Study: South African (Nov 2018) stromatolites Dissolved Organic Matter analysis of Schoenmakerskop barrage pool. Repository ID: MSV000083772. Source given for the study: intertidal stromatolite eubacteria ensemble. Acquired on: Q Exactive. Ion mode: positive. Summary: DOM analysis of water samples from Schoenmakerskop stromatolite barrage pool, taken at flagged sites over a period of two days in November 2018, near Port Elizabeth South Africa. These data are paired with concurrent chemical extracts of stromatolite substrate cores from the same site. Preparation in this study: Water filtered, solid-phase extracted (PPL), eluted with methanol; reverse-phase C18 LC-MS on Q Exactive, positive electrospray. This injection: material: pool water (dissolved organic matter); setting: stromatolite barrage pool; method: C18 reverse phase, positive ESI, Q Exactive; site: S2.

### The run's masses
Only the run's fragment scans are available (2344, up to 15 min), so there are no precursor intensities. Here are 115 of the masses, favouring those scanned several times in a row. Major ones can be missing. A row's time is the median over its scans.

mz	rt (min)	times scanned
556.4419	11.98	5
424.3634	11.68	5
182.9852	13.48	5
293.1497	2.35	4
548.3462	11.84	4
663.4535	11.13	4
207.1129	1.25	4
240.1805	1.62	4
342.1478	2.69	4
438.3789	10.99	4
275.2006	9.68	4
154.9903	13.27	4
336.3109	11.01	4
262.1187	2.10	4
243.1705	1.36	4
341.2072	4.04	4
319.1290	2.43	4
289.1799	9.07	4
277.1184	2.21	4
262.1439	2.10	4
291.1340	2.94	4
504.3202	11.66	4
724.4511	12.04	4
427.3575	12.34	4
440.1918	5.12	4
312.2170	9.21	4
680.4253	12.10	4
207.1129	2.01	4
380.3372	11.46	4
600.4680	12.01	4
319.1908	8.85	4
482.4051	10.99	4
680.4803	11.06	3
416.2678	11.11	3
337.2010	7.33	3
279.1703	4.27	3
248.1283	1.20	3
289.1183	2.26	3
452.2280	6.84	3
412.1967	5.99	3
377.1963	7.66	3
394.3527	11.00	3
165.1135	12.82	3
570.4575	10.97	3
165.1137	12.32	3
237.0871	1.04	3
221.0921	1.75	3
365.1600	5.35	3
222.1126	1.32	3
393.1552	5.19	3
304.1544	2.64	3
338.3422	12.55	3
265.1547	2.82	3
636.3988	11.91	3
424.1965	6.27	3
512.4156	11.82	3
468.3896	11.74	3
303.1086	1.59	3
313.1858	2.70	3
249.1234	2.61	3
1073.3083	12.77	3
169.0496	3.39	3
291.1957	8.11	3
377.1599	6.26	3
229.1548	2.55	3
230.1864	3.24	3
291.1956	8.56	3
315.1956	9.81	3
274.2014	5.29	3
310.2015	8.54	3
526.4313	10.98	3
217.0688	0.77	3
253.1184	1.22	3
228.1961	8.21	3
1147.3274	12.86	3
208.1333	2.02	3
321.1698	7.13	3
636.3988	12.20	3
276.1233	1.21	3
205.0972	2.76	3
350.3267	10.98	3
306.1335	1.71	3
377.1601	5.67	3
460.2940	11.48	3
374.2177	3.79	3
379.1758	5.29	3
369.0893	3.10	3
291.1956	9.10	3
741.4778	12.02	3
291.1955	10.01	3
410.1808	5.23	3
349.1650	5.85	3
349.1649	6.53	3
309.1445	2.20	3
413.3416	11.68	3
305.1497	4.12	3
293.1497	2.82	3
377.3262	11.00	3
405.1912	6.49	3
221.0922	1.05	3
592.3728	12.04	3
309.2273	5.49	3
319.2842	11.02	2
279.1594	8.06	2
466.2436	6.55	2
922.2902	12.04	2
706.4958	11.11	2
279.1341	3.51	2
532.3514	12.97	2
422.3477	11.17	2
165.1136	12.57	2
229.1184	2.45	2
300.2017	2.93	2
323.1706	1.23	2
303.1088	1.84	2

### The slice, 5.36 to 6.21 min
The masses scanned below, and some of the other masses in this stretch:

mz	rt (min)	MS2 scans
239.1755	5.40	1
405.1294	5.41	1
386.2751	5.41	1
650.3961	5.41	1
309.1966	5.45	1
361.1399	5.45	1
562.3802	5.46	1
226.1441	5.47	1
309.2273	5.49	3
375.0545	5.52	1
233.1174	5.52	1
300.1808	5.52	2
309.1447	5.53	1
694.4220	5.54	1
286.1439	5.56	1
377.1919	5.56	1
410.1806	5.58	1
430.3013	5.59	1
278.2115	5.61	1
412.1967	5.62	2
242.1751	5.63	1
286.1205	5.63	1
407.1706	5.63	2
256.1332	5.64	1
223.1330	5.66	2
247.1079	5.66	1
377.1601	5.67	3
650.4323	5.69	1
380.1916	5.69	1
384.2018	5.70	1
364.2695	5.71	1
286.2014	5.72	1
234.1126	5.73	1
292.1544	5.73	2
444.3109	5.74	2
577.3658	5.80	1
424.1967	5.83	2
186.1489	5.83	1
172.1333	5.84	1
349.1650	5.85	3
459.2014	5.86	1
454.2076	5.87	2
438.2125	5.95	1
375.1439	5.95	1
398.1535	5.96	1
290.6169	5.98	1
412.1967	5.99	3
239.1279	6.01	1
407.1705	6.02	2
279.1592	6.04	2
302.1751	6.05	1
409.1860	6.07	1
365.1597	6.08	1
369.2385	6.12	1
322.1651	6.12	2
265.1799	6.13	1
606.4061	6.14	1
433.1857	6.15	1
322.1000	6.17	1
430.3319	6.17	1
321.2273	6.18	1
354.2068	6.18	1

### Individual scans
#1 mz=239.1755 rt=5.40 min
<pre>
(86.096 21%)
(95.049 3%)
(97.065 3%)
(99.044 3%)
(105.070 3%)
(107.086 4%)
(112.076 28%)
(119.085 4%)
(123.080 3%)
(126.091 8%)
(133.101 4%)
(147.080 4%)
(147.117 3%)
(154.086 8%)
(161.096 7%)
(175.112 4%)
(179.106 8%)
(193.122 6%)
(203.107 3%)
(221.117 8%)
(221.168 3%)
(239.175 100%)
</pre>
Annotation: Tentative composition C13H23N2O2+. Estimated probability 0.65.
Annotated peaks:
  86.096 = C5H12N+
  95.049 = C6H7O+
  97.065 = C6H9O+
  99.044 = C5H7O2+
  105.070 = C8H9+
  107.086 = C8H11+
  112.076 = C6H10NO+
  119.085 = C9H11+
  123.080 = C8H11O+
  126.091 = C7H12NO+
  133.101 = C10H13+
  147.080 = C10H11O+
  147.117 = C11H15+
  154.086 = C8H12NO2+
  161.096 = C11H13O+
  175.112 = C12H15O+
  179.106 = C11H15O2+
  193.122 = C12H17O2+
  239.175 = C13H23N2O2+ precursor
Possible structures for C13H22N2O2 [M+H]+ (probability):
  1,3-di(piperidin-1-yl)propane-1,3-dione, O=C(CC(=O)N1CCCCC1)N1CCCCC1 (34%)
  none of these (66%)

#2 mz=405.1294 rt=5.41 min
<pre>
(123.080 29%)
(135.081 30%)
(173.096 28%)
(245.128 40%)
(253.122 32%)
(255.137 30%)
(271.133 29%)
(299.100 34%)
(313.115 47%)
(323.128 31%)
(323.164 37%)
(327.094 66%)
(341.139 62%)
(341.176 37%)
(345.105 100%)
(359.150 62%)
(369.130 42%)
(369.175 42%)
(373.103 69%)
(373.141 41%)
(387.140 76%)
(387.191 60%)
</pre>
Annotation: Losses from the precursor: CH4O to 373.103. By mass alone: 135.081 C9H11O+, 123.080 C8H11O+.

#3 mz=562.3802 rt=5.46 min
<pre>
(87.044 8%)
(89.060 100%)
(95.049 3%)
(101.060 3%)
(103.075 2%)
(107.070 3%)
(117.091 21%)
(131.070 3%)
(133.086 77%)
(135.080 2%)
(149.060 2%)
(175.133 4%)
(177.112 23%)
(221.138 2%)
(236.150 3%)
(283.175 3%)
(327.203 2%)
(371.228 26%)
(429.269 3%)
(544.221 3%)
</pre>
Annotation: Likely formula C25H52O12 ([M+NH4]+, ion C25H56NO12+). Estimated probability 0.93.
Annotated peaks:
  87.044 = C4H7O2+
  89.060 = C4H9O2+
  117.091 = C6H13O2+
  133.086 = C6H13O3+
  175.133 = C9H19O3+
  177.112 = C8H17O4+
  371.228 = C16H35O9+
Possible structures for C25H52O12 [M+NH4]+ (probability):
  CC(C)OCCOCCOCCOCCOCCOCCOCCOCCOCCOCCOCCO (6%)
  CCOCCOCCOCCOCCOCCOCCOCCOCCOCCOCCOCCOC (5%)
  CC(COCCOCCOCCOCCOCCO)OCC(C)OCC(C)OCCOCCOCCO (in silico) (4%)
  none of these (85%)

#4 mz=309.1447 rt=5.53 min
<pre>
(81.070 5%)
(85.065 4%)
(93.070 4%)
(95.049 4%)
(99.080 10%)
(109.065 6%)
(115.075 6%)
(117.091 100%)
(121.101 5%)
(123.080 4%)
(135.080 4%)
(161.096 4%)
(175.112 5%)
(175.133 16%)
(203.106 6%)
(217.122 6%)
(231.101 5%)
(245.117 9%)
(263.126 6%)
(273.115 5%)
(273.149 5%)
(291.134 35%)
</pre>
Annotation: Likely formula C15H20N2O5 ([M+H]+, ion C15H21N2O5+). Estimated probability 0.79.
Annotated peaks:
  81.070 = C6H9+
  85.065 = C5H9O+
  93.070 = C7H9+
  95.049 = C6H7O+
  99.080 = C6H11O+
  109.065 = C7H9O+
  115.075 = C6H11O2+
  117.091 = C6H13O2+
  123.080 = C8H11O+
  135.080 = C9H11O+
  161.096 = C11H13O+
  175.112 = C12H15O+
  203.106 = C13H15O2+
  217.122 = C14H17O2+
  231.101 = C14H15O3+
  291.134 = C15H19N2O4+

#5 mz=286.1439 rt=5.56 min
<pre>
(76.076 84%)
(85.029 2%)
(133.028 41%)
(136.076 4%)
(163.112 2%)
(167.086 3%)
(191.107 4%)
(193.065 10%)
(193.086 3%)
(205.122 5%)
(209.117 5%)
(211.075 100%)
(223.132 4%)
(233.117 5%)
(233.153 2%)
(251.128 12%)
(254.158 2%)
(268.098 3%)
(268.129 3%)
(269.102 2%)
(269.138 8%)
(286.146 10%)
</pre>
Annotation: Likely formula C17H19NO3 ([M+H]+, ion C17H20NO3+). Estimated probability 0.97. Likely class: Benzene and substituted derivatives.
Annotated peaks:
  76.076 = C3H10NO+
  133.028 = C8H5O2+
  191.107 = C12H15O2+
  193.065 = C14H9O+
  205.122 = C13H17O2+
  209.117 = C12H17O3+
  211.075 = C14H11O2+
  233.117 = C14H17O3+
  286.146 = C17H20NO3+ precursor

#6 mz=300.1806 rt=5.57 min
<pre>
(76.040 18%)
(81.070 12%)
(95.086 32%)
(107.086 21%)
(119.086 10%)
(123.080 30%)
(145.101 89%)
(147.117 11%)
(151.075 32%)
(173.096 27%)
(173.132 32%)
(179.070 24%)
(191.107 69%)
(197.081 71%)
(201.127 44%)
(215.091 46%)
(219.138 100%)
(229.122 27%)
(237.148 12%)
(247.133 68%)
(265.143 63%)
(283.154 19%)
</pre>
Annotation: Composition C15H26NO5+; not identified further. Estimated probability 1.00.
Annotated peaks:
  81.070 = C6H9+
  95.086 = C7H11+
  107.086 = C8H11+
  119.086 = C9H11+
  123.080 = C8H11O+
  145.101 = C11H13+
  147.117 = C11H15+
  151.075 = C9H11O2+
  173.096 = C12H13O+
  173.132 = C13H17+
  191.107 = C12H15O2+
  197.081 = C10H13O4+
  201.127 = C14H17O+
  215.091 = C10H15O5+
  219.138 = C14H19O2+
  229.122 = C15H17O2+
  237.148 = C14H21O3+
  247.133 = C15H19O3+
  265.143 = C15H21O4+
  283.154 = C15H23O5+

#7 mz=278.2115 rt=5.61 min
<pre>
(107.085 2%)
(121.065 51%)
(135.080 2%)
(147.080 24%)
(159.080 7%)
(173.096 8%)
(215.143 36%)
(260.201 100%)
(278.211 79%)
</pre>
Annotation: Venlafaxine, C17H27NO2, [M+H]+, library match (level 2). SMILES COc1ccc(C(CN(C)C)C2(O)CCCCC2)cc1. Compound class: Benzenoids / Phenol ethers.
Annotated peaks:
  121.065 = C8H9O+
  135.080 = C9H11O+
  147.080 = C10H11O+
  215.143 = C15H19O+
  260.201 = C17H26NO+
  278.211 = C17H28NO2+ precursor

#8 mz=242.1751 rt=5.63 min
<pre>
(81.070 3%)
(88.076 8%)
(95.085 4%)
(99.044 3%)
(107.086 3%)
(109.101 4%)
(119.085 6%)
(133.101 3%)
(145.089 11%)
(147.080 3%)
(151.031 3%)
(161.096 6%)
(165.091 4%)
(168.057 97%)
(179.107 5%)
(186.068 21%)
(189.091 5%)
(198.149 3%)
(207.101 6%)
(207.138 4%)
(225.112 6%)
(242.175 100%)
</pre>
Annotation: Tentative composition C13H24NO3+. This spectrum alone may not be enough to confirm it.

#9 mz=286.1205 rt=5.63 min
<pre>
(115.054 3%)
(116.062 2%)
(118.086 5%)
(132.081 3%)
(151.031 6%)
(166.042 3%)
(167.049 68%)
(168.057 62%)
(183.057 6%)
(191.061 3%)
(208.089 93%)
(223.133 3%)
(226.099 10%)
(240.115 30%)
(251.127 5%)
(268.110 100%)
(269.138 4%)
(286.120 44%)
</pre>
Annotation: Likely formula C14H20ClNO3 ([M+H]+, ion C14H21ClNO3+). Estimated probability 1.00. Likely class: Carboxylic acids and derivatives.
Annotated peaks:
  118.086 = C5H12NO2+
  151.031 = C9H8Cl+
  167.049 = C9H10ClN+•
  168.057 = C9H11ClN+
  183.057 = C10H12ClO+
  208.089 = C12H15ClN+
  226.099 = C12H17ClNO+
  240.115 = C13H19ClNO+
  268.110 = C14H19ClNO2+
  286.120 = C14H21ClNO3+ precursor

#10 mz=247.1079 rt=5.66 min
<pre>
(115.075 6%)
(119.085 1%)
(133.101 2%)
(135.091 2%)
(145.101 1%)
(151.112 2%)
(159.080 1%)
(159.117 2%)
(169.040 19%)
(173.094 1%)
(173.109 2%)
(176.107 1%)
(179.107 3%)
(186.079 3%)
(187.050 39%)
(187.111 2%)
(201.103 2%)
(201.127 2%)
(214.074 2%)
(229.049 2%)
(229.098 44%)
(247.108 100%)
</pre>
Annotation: Likely formula C13H14N2O3 ([M+H]+, ion C13H15N2O3+). Estimated probability 0.95.
Annotated peaks:
  115.075 = C6H11O2+
  133.101 = C10H13+
  151.112 = C10H15O+
  159.117 = C12H15+
  179.107 = C11H15O2+
  187.050 = C10H7N2O2+
  201.103 = C12H13N2O+
  229.098 = C13H13N2O2+
  247.108 = C13H15N2O3+ precursor

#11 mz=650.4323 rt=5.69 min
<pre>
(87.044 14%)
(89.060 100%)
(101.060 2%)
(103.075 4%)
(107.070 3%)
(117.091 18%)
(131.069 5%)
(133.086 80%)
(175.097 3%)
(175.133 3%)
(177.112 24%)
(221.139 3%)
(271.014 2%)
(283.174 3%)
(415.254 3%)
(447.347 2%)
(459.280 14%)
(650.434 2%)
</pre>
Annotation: Likely formula C29H60O14 ([M+NH4]+, ion C29H64NO14+). Estimated probability 0.89. Likely class: Organooxygen compounds.
Annotated peaks:
  87.044 = C4H7O2+
  89.060 = C4H9O2+
  117.091 = C6H13O2+
  131.069 = C6H11O3+
  133.086 = C6H13O3+
  177.112 = C8H17O4+
  459.280 = C20H43O11+
  650.434 = C29H64NO14+ precursor

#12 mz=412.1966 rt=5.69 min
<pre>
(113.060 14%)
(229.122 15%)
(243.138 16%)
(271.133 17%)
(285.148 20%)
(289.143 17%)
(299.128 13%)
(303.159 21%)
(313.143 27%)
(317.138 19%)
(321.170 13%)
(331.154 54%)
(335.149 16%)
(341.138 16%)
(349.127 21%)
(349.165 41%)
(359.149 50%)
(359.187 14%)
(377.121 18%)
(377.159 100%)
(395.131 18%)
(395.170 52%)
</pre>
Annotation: Likely formula C20H26O8 ([M+NH4]+, ion C20H30NO8+). Estimated probability 0.96.
Annotated peaks:
  113.060 = C6H9O2+
  229.122 = C15H17O2+
  243.138 = C16H19O2+
  271.133 = C17H19O3+
  285.148 = C18H21O3+
  289.143 = C17H21O4+
  299.128 = C18H19O4+
  303.159 = C18H23O4+
  313.143 = C19H21O4+
  317.138 = C18H21O5+
  321.170 = C18H25O5+
  331.154 = C19H23O5+
  335.149 = C18H23O6+
  341.138 = C20H21O5+
  349.127 = C18H21O7+
  349.165 = C19H25O6+
  359.149 = C20H23O6+
  377.159 = C20H25O7+
  395.170 = C20H27O8+

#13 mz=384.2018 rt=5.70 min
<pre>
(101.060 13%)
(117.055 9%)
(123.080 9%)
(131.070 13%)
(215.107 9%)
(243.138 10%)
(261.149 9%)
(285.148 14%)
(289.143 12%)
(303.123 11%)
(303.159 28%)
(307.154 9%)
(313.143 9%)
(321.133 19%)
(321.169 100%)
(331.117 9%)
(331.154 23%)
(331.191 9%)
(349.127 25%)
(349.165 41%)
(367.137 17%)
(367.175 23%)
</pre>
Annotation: Likely formula C19H26O7 ([M+NH4]+, ion C19H30NO7+). Estimated probability 0.94.
Annotated peaks:
  101.060 = C5H9O2+
  117.055 = C5H9O3+
  123.080 = C8H11O+
  131.070 = C6H11O3+
  243.138 = C16H19O2+
  261.149 = C16H21O3+
  285.148 = C18H21O3+
  289.143 = C17H21O4+
  303.123 = C17H19O5+
  303.159 = C18H23O4+
  307.154 = C17H23O5+
  313.143 = C19H21O4+
  321.133 = C17H21O6+
  321.169 = C18H25O5+
  331.154 = C19H23O5+
  349.165 = C19H25O6+
  367.175 = C19H27O7+

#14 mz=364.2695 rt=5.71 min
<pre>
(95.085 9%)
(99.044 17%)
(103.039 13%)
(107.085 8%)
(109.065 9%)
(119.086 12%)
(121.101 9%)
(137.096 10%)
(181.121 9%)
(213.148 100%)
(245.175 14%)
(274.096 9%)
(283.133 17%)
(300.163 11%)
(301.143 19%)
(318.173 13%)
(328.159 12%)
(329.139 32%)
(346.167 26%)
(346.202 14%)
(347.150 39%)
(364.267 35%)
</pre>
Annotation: By mass alone: 137.096 C9H13O+, 119.086 C9H11+, 109.065 C7H9O+, 107.085 C8H11+, 103.039 C4H7O3+, 99.044 C5H7O2+, 95.085 C7H11+.

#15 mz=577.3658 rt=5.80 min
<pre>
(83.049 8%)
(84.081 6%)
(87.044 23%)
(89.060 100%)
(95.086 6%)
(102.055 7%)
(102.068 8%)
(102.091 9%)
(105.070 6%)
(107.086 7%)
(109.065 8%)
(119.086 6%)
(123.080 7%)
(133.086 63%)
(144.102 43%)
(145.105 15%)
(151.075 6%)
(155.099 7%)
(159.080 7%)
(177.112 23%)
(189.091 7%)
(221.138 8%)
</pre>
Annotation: By mass alone: 151.075 C9H11O2+, 144.102 C7H14NO2+, 133.086 C6H13O3+, 123.080 C8H11O+, 119.086 C9H11+, 109.065 C7H9O+, 107.086 C8H11+, 105.070 C8H9+, 102.091 C5H12NO+, 102.055 C4H8NO2+, 95.086 C7H11+, 89.060 C4H9O2+, 87.044 C4H7O2+, 84.081 C5H10N+, 83.049 C5H7O+.

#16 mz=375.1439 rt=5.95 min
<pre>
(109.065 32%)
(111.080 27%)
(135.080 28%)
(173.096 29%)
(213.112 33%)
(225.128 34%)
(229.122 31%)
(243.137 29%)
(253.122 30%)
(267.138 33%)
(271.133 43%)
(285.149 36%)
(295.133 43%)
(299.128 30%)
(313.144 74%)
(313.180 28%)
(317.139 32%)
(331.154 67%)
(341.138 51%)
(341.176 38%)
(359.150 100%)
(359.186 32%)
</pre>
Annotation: Tentative composition C20H23O7+. Estimated probability 0.82.
Annotated peaks:
  109.065 = C7H9O+
  111.080 = C7H11O+
  135.080 = C9H11O+
  173.096 = C12H13O+
  213.112 = C11H17O4+
  225.128 = C16H17O+
  229.122 = C15H17O2+
  243.137 = C16H19O2+
  253.122 = C17H17O2+
  267.138 = C18H19O2+
  271.133 = C17H19O3+
  285.149 = C18H21O3+
  295.133 = C19H19O3+
  299.128 = C18H19O4+
  313.144 = C19H21O4+
  331.154 = C19H23O5+

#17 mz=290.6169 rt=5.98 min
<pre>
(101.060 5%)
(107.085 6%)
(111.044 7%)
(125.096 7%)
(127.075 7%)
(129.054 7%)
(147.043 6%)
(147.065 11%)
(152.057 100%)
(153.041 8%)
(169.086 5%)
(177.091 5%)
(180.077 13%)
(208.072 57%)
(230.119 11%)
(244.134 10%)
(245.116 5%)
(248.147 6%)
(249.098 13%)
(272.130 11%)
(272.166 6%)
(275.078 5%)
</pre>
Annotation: Unknown.

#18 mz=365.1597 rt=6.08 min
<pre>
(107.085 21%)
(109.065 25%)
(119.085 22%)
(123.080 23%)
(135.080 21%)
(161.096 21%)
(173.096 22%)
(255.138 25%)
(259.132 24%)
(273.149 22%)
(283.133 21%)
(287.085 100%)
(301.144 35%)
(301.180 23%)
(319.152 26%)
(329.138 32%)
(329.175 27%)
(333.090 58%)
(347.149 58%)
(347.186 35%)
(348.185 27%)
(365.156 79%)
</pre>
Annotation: Losses from the precursor: H2O to 347.149, 2 H2O to 329.138, CH2O2 + H2O to 301.144. By mass alone: 135.080 C9H11O+, 123.080 C8H11O+, 119.085 C9H11+, 109.065 C7H9O+, 107.085 C8H11+.

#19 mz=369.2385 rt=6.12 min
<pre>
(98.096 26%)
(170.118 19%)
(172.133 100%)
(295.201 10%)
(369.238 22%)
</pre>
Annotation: Likely Perindopril, CCCC(NC(C)C(=O)N1C(C(=O)O)CC2CCCCC21)C(=O)OCC or a close isomer (C19H32N2O5, [M+H]+). Estimated probability 0.73. Likely class: Carboxylic acids and derivatives.
Annotated peaks:
  98.096 = C6H12N+
  170.118 = C9H16NO2+
  172.133 = C9H18NO2+
  295.201 = C16H27N2O3+
  369.238 = C19H33N2O5+ precursor

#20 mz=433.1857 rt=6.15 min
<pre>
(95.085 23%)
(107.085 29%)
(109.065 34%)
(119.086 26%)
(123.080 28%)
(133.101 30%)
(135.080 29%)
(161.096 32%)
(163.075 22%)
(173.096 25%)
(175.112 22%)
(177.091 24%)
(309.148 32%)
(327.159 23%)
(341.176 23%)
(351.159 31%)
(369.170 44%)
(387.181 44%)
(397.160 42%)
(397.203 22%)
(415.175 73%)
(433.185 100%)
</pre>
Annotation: Likely formula C23H28O8 ([M+H]+, ion C23H29O8+). Estimated probability 0.73.
Annotated peaks:
  95.085 = C7H11+
  107.085 = C8H11+
  109.065 = C7H9O+
  119.086 = C9H11+
  123.080 = C8H11O+
  133.101 = C10H13+
  135.080 = C9H11O+
  161.096 = C11H13O+
  163.075 = C10H11O2+
  173.096 = C12H13O+
  175.112 = C12H15O+
  177.091 = C11H13O2+
  309.148 = C20H21O3+
  327.159 = C20H23O4+
  351.159 = C22H23O4+
  369.170 = C22H25O5+
  415.175 = C23H27O7+
  433.185 = C23H29O8+ precursor

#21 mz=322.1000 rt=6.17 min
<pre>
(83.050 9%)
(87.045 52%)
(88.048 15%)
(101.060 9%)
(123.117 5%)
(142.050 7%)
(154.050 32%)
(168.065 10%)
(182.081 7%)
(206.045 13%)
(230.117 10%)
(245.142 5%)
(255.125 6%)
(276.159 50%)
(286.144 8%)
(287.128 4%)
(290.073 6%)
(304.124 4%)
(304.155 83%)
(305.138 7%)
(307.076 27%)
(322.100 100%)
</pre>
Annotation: By mass alone: 168.065 C8H10NO3+, 154.050 C7H8NO3+, 142.050 C6H8NO3+, 101.060 C5H9O2+.

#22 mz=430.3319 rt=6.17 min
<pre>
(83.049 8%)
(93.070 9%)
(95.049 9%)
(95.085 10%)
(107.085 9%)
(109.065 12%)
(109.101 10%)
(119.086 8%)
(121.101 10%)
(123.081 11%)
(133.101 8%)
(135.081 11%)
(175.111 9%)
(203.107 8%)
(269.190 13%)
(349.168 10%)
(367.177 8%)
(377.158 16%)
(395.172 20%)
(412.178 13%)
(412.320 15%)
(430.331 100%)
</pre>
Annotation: Likely formula C27H43NO3 ([M+H]+, ion C27H44NO3+). Estimated probability 0.83. Likely class: Steroids and steroid derivatives.
Annotated peaks:
  83.049 = C5H7O+
  93.070 = C7H9+
  95.049 = C6H7O+
  95.085 = C7H11+
  107.085 = C8H11+
  109.065 = C7H9O+
  109.101 = C8H13+
  119.086 = C9H11+
  123.081 = C8H11O+
  133.101 = C10H13+
  135.081 = C9H11O+
  175.111 = C12H15O+
  203.107 = C13H15O2+
  269.190 = C19H25O+
  412.320 = C27H42NO2+
  430.331 = C27H44NO3+ precursor

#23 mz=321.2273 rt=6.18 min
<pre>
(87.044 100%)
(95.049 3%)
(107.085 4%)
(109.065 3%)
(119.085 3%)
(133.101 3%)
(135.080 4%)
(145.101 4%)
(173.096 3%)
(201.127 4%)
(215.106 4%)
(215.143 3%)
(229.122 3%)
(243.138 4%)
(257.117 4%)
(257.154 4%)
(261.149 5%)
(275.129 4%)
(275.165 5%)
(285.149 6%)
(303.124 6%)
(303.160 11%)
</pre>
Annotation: Tentative composition C16H33O6+. Estimated probability 0.65.
Annotated peaks:
  87.044 = C4H7O2+
Possible structures for C16H32O6 [M+H]+ (probability):
  2-[2-[2-(2-hexoxyethoxy)ethoxy]ethoxy]ethyl acetate, CCCCCCOCCOCCOCCOCCOC(C)=O (12%)
  none of these (88%)

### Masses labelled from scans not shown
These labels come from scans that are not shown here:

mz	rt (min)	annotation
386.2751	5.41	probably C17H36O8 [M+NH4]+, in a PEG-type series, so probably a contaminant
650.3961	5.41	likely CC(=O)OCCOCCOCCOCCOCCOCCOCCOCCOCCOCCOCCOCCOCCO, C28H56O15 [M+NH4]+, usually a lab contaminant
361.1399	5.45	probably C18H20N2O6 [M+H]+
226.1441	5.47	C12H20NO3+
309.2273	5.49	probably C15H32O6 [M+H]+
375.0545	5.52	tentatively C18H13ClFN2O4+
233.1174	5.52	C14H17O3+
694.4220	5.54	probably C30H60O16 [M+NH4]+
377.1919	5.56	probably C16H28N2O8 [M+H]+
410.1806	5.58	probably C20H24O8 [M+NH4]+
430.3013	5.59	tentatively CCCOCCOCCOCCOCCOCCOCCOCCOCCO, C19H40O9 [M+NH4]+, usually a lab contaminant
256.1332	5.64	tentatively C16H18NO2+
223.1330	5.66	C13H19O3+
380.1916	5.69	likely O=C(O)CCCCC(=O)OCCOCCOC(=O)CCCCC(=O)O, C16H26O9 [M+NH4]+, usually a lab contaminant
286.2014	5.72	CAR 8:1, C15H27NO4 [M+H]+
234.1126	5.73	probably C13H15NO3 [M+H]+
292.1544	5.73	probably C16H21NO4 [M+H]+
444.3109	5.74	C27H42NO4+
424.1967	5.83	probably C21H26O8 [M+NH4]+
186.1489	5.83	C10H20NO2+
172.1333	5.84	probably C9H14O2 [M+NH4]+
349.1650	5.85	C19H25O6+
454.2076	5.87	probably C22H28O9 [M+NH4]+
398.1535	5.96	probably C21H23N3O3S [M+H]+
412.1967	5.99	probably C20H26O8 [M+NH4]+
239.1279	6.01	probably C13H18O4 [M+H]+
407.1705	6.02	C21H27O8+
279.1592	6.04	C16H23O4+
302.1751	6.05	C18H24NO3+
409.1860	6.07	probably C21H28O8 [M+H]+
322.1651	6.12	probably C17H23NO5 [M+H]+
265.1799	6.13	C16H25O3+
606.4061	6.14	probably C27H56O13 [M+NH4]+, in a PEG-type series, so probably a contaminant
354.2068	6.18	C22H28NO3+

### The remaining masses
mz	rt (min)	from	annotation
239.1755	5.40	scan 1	tentatively C13H23N2O2+
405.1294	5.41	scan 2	unknown
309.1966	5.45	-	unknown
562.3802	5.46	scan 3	probably C25H52O12 [M+NH4]+, in a PEG-type series, so probably a contaminant
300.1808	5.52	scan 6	C15H26NO5+
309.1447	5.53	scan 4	probably C15H20N2O5 [M+H]+
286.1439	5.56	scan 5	probably C17H19NO3 [M+H]+
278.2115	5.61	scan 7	putatively Venlafaxine, C17H27NO2 [M+H]+
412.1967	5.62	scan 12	probably C20H26O8 [M+NH4]+
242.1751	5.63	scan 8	tentatively C13H24NO3+
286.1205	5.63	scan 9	probably C14H20ClNO3 [M+H]+
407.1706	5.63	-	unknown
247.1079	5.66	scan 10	probably C13H14N2O3 [M+H]+
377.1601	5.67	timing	probably [M+H-H2O]+ of the molecule that gives 412.1967 (C20H26O8)
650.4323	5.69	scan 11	probably C29H60O14 [M+NH4]+, in a PEG-type series, so probably a contaminant
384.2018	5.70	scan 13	probably C19H26O7 [M+NH4]+
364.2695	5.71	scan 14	unknown
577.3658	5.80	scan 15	unknown
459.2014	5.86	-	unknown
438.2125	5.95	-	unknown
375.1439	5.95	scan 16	tentatively C20H23O7+
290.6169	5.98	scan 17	unknown
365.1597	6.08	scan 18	unknown
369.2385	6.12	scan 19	likely Perindopril or an isomer, C19H32N2O5 [M+H]+
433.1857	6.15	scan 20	probably C23H28O8 [M+H]+
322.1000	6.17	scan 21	unknown
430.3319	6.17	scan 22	probably C27H43NO3 [M+H]+
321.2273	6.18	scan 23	tentatively C16H33O6+

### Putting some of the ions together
- At 5.62 min, 2 masses probably come from one molecule, C20H26O8: 412.1967 [M+NH4]+ and 377.1601 [M+H-H2O]+.